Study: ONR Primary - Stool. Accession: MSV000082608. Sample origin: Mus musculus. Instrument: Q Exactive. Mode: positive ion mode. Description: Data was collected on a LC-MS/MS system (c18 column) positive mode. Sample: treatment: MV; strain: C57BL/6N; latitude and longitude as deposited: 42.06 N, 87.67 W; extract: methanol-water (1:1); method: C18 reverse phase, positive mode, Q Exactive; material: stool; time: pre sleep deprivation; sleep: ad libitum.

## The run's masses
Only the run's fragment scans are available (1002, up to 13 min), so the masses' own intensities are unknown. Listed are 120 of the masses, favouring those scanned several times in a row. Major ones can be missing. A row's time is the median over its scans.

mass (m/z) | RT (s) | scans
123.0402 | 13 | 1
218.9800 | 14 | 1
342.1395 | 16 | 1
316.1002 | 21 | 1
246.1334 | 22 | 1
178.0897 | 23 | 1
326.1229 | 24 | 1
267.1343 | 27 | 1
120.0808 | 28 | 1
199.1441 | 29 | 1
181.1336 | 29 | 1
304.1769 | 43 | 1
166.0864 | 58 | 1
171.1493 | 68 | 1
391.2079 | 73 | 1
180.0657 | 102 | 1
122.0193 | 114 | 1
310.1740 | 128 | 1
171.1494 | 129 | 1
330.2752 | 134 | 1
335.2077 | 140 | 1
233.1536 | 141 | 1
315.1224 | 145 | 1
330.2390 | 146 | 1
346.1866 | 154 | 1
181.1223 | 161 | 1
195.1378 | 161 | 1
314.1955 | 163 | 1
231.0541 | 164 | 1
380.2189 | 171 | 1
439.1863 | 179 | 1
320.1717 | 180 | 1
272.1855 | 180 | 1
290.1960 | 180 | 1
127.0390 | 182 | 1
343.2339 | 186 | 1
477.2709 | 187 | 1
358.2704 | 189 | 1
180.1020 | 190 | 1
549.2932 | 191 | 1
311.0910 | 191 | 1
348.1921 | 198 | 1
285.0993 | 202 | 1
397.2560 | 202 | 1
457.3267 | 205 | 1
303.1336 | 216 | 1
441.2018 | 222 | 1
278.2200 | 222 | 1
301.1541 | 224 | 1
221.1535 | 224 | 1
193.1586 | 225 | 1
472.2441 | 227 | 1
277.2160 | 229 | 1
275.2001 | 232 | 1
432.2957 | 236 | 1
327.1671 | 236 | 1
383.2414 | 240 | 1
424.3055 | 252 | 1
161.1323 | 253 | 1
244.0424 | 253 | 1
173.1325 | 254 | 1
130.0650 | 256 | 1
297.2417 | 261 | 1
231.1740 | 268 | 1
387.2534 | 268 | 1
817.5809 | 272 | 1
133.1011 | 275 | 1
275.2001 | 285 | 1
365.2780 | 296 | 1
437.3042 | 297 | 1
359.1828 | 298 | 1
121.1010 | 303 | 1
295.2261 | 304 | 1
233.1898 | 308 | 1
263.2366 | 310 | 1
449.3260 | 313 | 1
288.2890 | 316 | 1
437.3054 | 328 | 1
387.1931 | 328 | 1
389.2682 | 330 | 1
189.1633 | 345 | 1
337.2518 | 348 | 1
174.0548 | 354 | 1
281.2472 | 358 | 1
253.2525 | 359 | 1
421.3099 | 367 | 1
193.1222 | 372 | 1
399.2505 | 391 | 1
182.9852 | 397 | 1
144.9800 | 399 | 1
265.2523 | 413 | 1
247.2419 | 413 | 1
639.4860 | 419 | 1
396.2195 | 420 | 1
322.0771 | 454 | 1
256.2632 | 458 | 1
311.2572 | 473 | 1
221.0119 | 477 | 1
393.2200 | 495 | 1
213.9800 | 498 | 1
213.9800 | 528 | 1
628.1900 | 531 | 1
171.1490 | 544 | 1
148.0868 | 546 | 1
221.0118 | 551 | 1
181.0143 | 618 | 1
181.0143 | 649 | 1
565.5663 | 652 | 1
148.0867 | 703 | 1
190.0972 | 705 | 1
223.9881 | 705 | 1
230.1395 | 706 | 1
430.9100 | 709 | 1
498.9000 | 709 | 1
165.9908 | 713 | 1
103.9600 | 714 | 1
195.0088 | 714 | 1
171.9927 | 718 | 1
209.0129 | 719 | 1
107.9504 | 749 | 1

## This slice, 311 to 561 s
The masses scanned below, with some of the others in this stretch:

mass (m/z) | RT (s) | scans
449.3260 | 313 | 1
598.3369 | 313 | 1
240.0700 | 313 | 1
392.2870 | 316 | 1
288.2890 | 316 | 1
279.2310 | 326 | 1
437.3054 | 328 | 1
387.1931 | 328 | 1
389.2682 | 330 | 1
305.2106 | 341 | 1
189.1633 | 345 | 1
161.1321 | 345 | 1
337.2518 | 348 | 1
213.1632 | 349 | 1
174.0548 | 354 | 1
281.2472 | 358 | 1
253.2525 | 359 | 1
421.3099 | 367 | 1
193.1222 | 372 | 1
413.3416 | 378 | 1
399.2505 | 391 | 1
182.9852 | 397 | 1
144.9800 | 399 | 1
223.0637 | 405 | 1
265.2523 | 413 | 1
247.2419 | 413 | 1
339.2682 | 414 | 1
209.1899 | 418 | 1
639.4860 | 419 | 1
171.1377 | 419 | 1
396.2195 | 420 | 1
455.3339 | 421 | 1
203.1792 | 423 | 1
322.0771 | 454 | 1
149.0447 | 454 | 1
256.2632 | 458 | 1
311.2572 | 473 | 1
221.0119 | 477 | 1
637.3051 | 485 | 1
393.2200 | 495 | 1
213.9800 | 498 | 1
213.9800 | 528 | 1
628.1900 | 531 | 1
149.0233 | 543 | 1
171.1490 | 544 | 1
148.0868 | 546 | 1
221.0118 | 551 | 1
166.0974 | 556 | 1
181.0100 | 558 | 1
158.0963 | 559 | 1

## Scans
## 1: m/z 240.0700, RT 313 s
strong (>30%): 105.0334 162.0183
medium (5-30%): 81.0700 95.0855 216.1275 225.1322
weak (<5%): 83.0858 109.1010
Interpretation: Low-mass fragments fit 95.0855 C7H11+, 81.0700 C6H9+.

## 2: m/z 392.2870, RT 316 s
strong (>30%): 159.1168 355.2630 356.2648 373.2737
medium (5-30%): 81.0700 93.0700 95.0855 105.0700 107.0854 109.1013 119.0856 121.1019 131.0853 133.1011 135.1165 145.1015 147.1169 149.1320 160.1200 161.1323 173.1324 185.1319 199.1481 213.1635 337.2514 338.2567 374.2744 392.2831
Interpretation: [M+H]+ of C24H38O4; probably 12-Ketolithocholic acid, CC(CCC(=O)O)C1CCC2C3CCC4CC(O)CCC4(C)C3CC(=O)C12C or a near isomer. Confidence 0.78. Class: Steroids and steroid derivatives. What was isolated is the M+1 isotope of that ion.

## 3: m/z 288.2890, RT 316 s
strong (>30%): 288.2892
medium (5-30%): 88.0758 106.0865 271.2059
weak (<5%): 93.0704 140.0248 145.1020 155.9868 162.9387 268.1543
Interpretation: The ion is C17H38NO2+. Confidence 0.98.
Assigned peaks:
  288.2892 C17H38NO2+ (precursor)
  106.0865 C4H12NO2+
  93.0704 C7H9+
  88.0758 C4H10NO+

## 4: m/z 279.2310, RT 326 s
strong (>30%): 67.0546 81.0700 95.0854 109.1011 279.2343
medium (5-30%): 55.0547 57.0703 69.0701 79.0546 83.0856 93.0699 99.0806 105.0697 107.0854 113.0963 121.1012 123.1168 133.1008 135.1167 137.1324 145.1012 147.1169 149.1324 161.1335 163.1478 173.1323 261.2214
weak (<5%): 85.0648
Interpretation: C18H32O3, seen as [M+H-H2O]+: FA 18:2;O. The places of the oxygens and of any double bond are not determined.
Assigned peaks:
  279.2343 C18H31O2+ (precursor)
  261.2214 C18H29O+ (H2O lost)
  163.1478 C12H19+
  149.1324 C11H17+
  147.1169 C11H15+
  145.1012 C11H13+
  137.1324 C10H17+
  135.1167 C10H15+
  133.1008 C10H13+
  123.1168 C9H15+
  121.1012 C9H13+
  113.0963 C7H13O+
  109.1011 C8H13+
  107.0854 C8H11+
  105.0697 C8H9+
  99.0806 C6H11O+
  95.0854 C7H11+
  93.0699 C7H9+
  85.0648 C5H9O+
  83.0856 C6H11+
  81.0700 C6H9+
  79.0546 C6H7+
  69.0701 C5H9+
  67.0546 C5H7+
  57.0703 C4H9+
  55.0547 C4H7+

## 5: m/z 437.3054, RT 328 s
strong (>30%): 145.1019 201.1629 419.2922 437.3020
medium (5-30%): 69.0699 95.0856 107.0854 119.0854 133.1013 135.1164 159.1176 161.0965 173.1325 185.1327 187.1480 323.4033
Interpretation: Tentative composition C29H41O3+. Confidence 0.75.
Assigned peaks:
  437.3020 C29H41O3+ (precursor)
  201.1629 C15H21+
  187.1480 C14H19+
  185.1327 C14H17+
  173.1325 C13H17+
  161.0965 C11H13O+
  159.1176 C12H15+
  145.1019 C11H13+
  135.1164 C10H15+
  133.1013 C10H13+
  119.0854 C9H11+
  107.0854 C8H11+
  95.0856 C7H11+
  69.0699 C5H9+

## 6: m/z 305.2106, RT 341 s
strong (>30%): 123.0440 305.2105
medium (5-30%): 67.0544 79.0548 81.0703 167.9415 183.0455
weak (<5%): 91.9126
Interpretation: The ion is C19H29O3+. Confidence 1.00.
Assigned peaks:
  305.2105 C19H29O3+ (precursor)
  123.0440 C7H7O2+
  81.0703 C6H9+
  79.0548 C6H7+
  67.0544 C5H7+

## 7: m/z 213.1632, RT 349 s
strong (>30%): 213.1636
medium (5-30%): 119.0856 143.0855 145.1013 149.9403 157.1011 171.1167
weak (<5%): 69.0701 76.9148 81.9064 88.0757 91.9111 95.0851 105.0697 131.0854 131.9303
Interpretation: The ion is C16H21+. May be an in-source fragment. Confidence 0.99.
Assigned peaks:
  213.1636 C16H21+ (precursor)
  171.1167 C13H15+ (C3H6 lost)
  157.1011 C12H13+ (C4H8 lost)
  145.1013 C11H13+ (C5H8 lost)
  143.0855 C11H11+ (C5H10 lost)
  131.0854 C10H11+ (C6H10 lost)
  119.0856 C9H11+ (C7H10 lost)
  105.0697 C8H9+
  95.0851 C7H11+
  69.0701 C5H9+

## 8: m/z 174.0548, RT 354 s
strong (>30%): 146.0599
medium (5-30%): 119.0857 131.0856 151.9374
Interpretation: The ion is C10H8NO2+. Confidence 1.00.
Structure candidates, most likely first:
  (2-oxo-2,3-dihydro-1H-indol-3-yl)acetic acid, O=C(O)CC1C(O)=Nc2ccccc21 as [M+H-H2O]+ 26%
  N-Phenylmaleimide, O=C1C=CC(=O)N1c1ccccc1 as [M+H]+ 4%
  other 70%
Assigned peaks:
  146.0599 C9H8NO+ (CO lost)

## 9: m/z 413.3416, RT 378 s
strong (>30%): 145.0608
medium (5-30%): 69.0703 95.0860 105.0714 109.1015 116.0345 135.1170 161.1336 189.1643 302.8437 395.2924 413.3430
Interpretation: The ion is C28H45O2+. A better scan would help confirm this. Much of the strong signal is not assigned to this ion.

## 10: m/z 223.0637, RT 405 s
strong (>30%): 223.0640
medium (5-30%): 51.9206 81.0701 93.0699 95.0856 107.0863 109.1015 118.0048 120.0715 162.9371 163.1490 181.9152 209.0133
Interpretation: Likely inorganic or metal-containing ion. A better scan would help confirm this. Confidence 0.75.

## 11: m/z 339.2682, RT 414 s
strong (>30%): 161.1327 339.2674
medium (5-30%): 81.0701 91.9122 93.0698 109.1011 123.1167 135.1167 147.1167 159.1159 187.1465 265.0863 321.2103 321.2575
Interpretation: The ion is C24H35O+. Confidence 0.94.
Assigned peaks:
  339.2674 C24H35O+ (precursor)
  321.2575 C24H33+ (H2O lost)
  161.1327 C12H17+
  159.1159 C12H15+
  147.1167 C11H15+
  135.1167 C10H15+
  123.1167 C9H15+
  109.1011 C8H13+
  93.0698 C7H9+
  81.0701 C6H9+

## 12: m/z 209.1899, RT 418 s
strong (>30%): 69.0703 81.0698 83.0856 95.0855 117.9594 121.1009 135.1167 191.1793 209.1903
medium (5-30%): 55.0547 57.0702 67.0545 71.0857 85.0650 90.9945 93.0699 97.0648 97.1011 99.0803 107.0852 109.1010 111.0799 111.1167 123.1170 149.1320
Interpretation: The ion is C14H25O+. Confidence 1.00.
Assigned peaks:
  209.1903 C14H25O+ (precursor)
  191.1793 C14H23+ (H2O lost)
  149.1320 C11H17+ (C3H8O lost)
  135.1167 C10H15+ (C4H10O lost)
  123.1170 C9H15+ (C5H10O lost)
  121.1009 C9H13+ (C5H12O lost)
  111.1167 C8H15+ (C6H10O lost)
  111.0799 C7H11O+ (C7H14 lost)
  109.1010 C8H13+
  107.0852 C8H11+
  99.0803 C6H11O+
  97.1011 C7H13+
  97.0648 C6H9O+
  95.0855 C7H11+
  93.0699 C7H9+
  85.0650 C5H9O+
  83.0856 C6H11+
  81.0698 C6H9+
  71.0857 C5H11+
  69.0703 C5H9+
  67.0545 C5H7+
  57.0702 C4H9+
  55.0547 C4H7+

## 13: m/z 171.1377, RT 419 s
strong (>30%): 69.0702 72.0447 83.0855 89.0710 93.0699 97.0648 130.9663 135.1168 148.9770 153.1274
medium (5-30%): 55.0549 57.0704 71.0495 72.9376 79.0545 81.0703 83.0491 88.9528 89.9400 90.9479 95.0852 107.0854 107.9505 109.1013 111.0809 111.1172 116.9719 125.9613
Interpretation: Tentatively the lipid FA 10:1 (C10H18O2, [M+H]+). Confidence 0.52.
Assigned peaks:
  153.1274 C10H17O+ (H2O lost)
  135.1168 C10H15+ (2 H2O lost)
  111.1172 C8H15+ (C2H4O2 lost)
  111.0809 C7H11O+ (C3H8O lost)
  109.1013 C8H13+ (C2H6O2 lost)
  107.0854 C8H11+
  97.0648 C6H9O+ (C4H10O lost)
  95.0852 C7H11+ (C3H8O2 lost)
  93.0699 C7H9+
  83.0855 C6H11+ (C4H8O2 lost)
  83.0491 C5H7O+ (C5H12O lost)
  81.0703 C6H9+ (C4H10O2 lost)
  79.0545 C6H7+
  71.0495 C4H7O+
  69.0702 C5H9+
  57.0704 C4H9+
  55.0549 C4H7+

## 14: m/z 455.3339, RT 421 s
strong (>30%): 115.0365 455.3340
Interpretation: The ion is C24H48NaO6+. Confidence 0.91.
Assigned peaks:
  455.3340 C24H48NaO6+ (precursor)
  115.0365 C3H8NaO3+

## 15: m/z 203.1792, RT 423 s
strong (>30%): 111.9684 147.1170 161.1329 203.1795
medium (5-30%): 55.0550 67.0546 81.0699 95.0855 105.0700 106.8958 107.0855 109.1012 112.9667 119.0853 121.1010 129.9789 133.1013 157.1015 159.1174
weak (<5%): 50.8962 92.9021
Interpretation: The ion is C15H23+. Confidence 1.00.
Assigned peaks:
  203.1795 C15H23+ (precursor)
  161.1329 C12H17+ (C3H6 lost)
  159.1174 C12H15+ (C3H8 lost)
  147.1170 C11H15+ (C4H8 lost)
  133.1013 C10H13+ (C5H10 lost)
  121.1010 C9H13+ (C6H10 lost)
  119.0853 C9H11+ (C6H12 lost)
  109.1012 C8H13+ (C7H10 lost)
  107.0855 C8H11+ (C7H12 lost)
  105.0700 C8H9+ (C7H14 lost)
  95.0855 C7H11+
  81.0699 C6H9+
  67.0546 C5H7+
  55.0550 C4H7+

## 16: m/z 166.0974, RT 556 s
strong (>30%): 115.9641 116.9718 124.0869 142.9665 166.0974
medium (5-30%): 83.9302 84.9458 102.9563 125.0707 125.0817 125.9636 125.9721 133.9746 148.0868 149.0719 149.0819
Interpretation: C8H12N3O+; most likely C8H11N3O as [M+H]+. No structure assigned. Much of the strong signal is not assigned to this ion.

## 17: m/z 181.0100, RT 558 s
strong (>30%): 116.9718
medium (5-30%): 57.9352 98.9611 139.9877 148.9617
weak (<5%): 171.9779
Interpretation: Likely inorganic or metal-containing ion. Confidence 0.80.

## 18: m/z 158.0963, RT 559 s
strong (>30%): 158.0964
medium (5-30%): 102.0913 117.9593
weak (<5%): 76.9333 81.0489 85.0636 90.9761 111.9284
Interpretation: Likely inorganic or metal-containing ion. Confidence 0.80.

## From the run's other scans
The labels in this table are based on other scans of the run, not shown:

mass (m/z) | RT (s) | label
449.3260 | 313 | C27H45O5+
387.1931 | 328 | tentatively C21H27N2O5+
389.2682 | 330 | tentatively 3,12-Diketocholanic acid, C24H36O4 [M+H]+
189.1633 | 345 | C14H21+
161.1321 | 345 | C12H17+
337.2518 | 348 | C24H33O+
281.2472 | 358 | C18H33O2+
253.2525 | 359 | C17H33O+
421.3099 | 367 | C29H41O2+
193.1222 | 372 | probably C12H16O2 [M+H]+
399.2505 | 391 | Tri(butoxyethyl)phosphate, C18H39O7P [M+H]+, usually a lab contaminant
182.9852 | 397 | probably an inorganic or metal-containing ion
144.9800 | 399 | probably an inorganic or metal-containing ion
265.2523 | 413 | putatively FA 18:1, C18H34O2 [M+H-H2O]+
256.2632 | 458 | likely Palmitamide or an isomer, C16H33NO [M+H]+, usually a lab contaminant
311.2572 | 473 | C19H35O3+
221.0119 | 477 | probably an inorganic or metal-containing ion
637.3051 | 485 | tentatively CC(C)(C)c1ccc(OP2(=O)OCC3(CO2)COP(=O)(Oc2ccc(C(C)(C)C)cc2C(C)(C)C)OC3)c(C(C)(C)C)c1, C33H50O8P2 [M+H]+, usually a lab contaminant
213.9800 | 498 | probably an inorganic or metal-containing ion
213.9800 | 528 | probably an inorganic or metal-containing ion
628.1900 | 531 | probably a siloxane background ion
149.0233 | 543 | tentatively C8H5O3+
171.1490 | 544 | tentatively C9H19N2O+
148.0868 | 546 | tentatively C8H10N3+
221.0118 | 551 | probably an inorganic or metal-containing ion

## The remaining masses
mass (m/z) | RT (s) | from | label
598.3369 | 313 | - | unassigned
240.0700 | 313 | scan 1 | unassigned
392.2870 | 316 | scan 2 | perhaps an isotope peak of C24H39O4+
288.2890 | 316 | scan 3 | C17H38NO2+
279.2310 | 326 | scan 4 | putatively FA 18:2;O, C18H32O3 [M+H-H2O]+
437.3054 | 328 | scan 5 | tentatively C29H41O3+
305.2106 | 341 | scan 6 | C19H29O3+
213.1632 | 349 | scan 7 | C16H21+
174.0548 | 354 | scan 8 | C10H8NO2+
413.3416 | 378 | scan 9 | probably C28H45O2+ (the spectrum may be mixed)
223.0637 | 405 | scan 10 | probably an inorganic or metal-containing ion
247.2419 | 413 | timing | probably [M+H-2H2O]+ of the molecule that gives 265.2523 (putatively FA 18:1)
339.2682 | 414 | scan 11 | C24H35O+
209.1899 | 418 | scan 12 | C14H25O+
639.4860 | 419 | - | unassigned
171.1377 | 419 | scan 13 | tentatively FA 10:1, C10H18O2 [M+H]+
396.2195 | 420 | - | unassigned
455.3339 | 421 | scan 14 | C24H48NaO6+
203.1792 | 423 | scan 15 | C15H23+
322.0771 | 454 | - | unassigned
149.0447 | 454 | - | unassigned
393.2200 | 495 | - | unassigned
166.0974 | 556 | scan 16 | probably C8H11N3O [M+H]+ (the spectrum may be mixed)
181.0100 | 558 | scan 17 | probably an inorganic or metal-containing ion
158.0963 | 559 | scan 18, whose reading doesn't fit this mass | unassigned

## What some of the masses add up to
- At 413 s, 2 masses probably come from one molecule, putatively FA 18:1 (C18H34O2): 265.2523 [M+H-H2O]+ and 247.2419 [M+H-2H2O]+.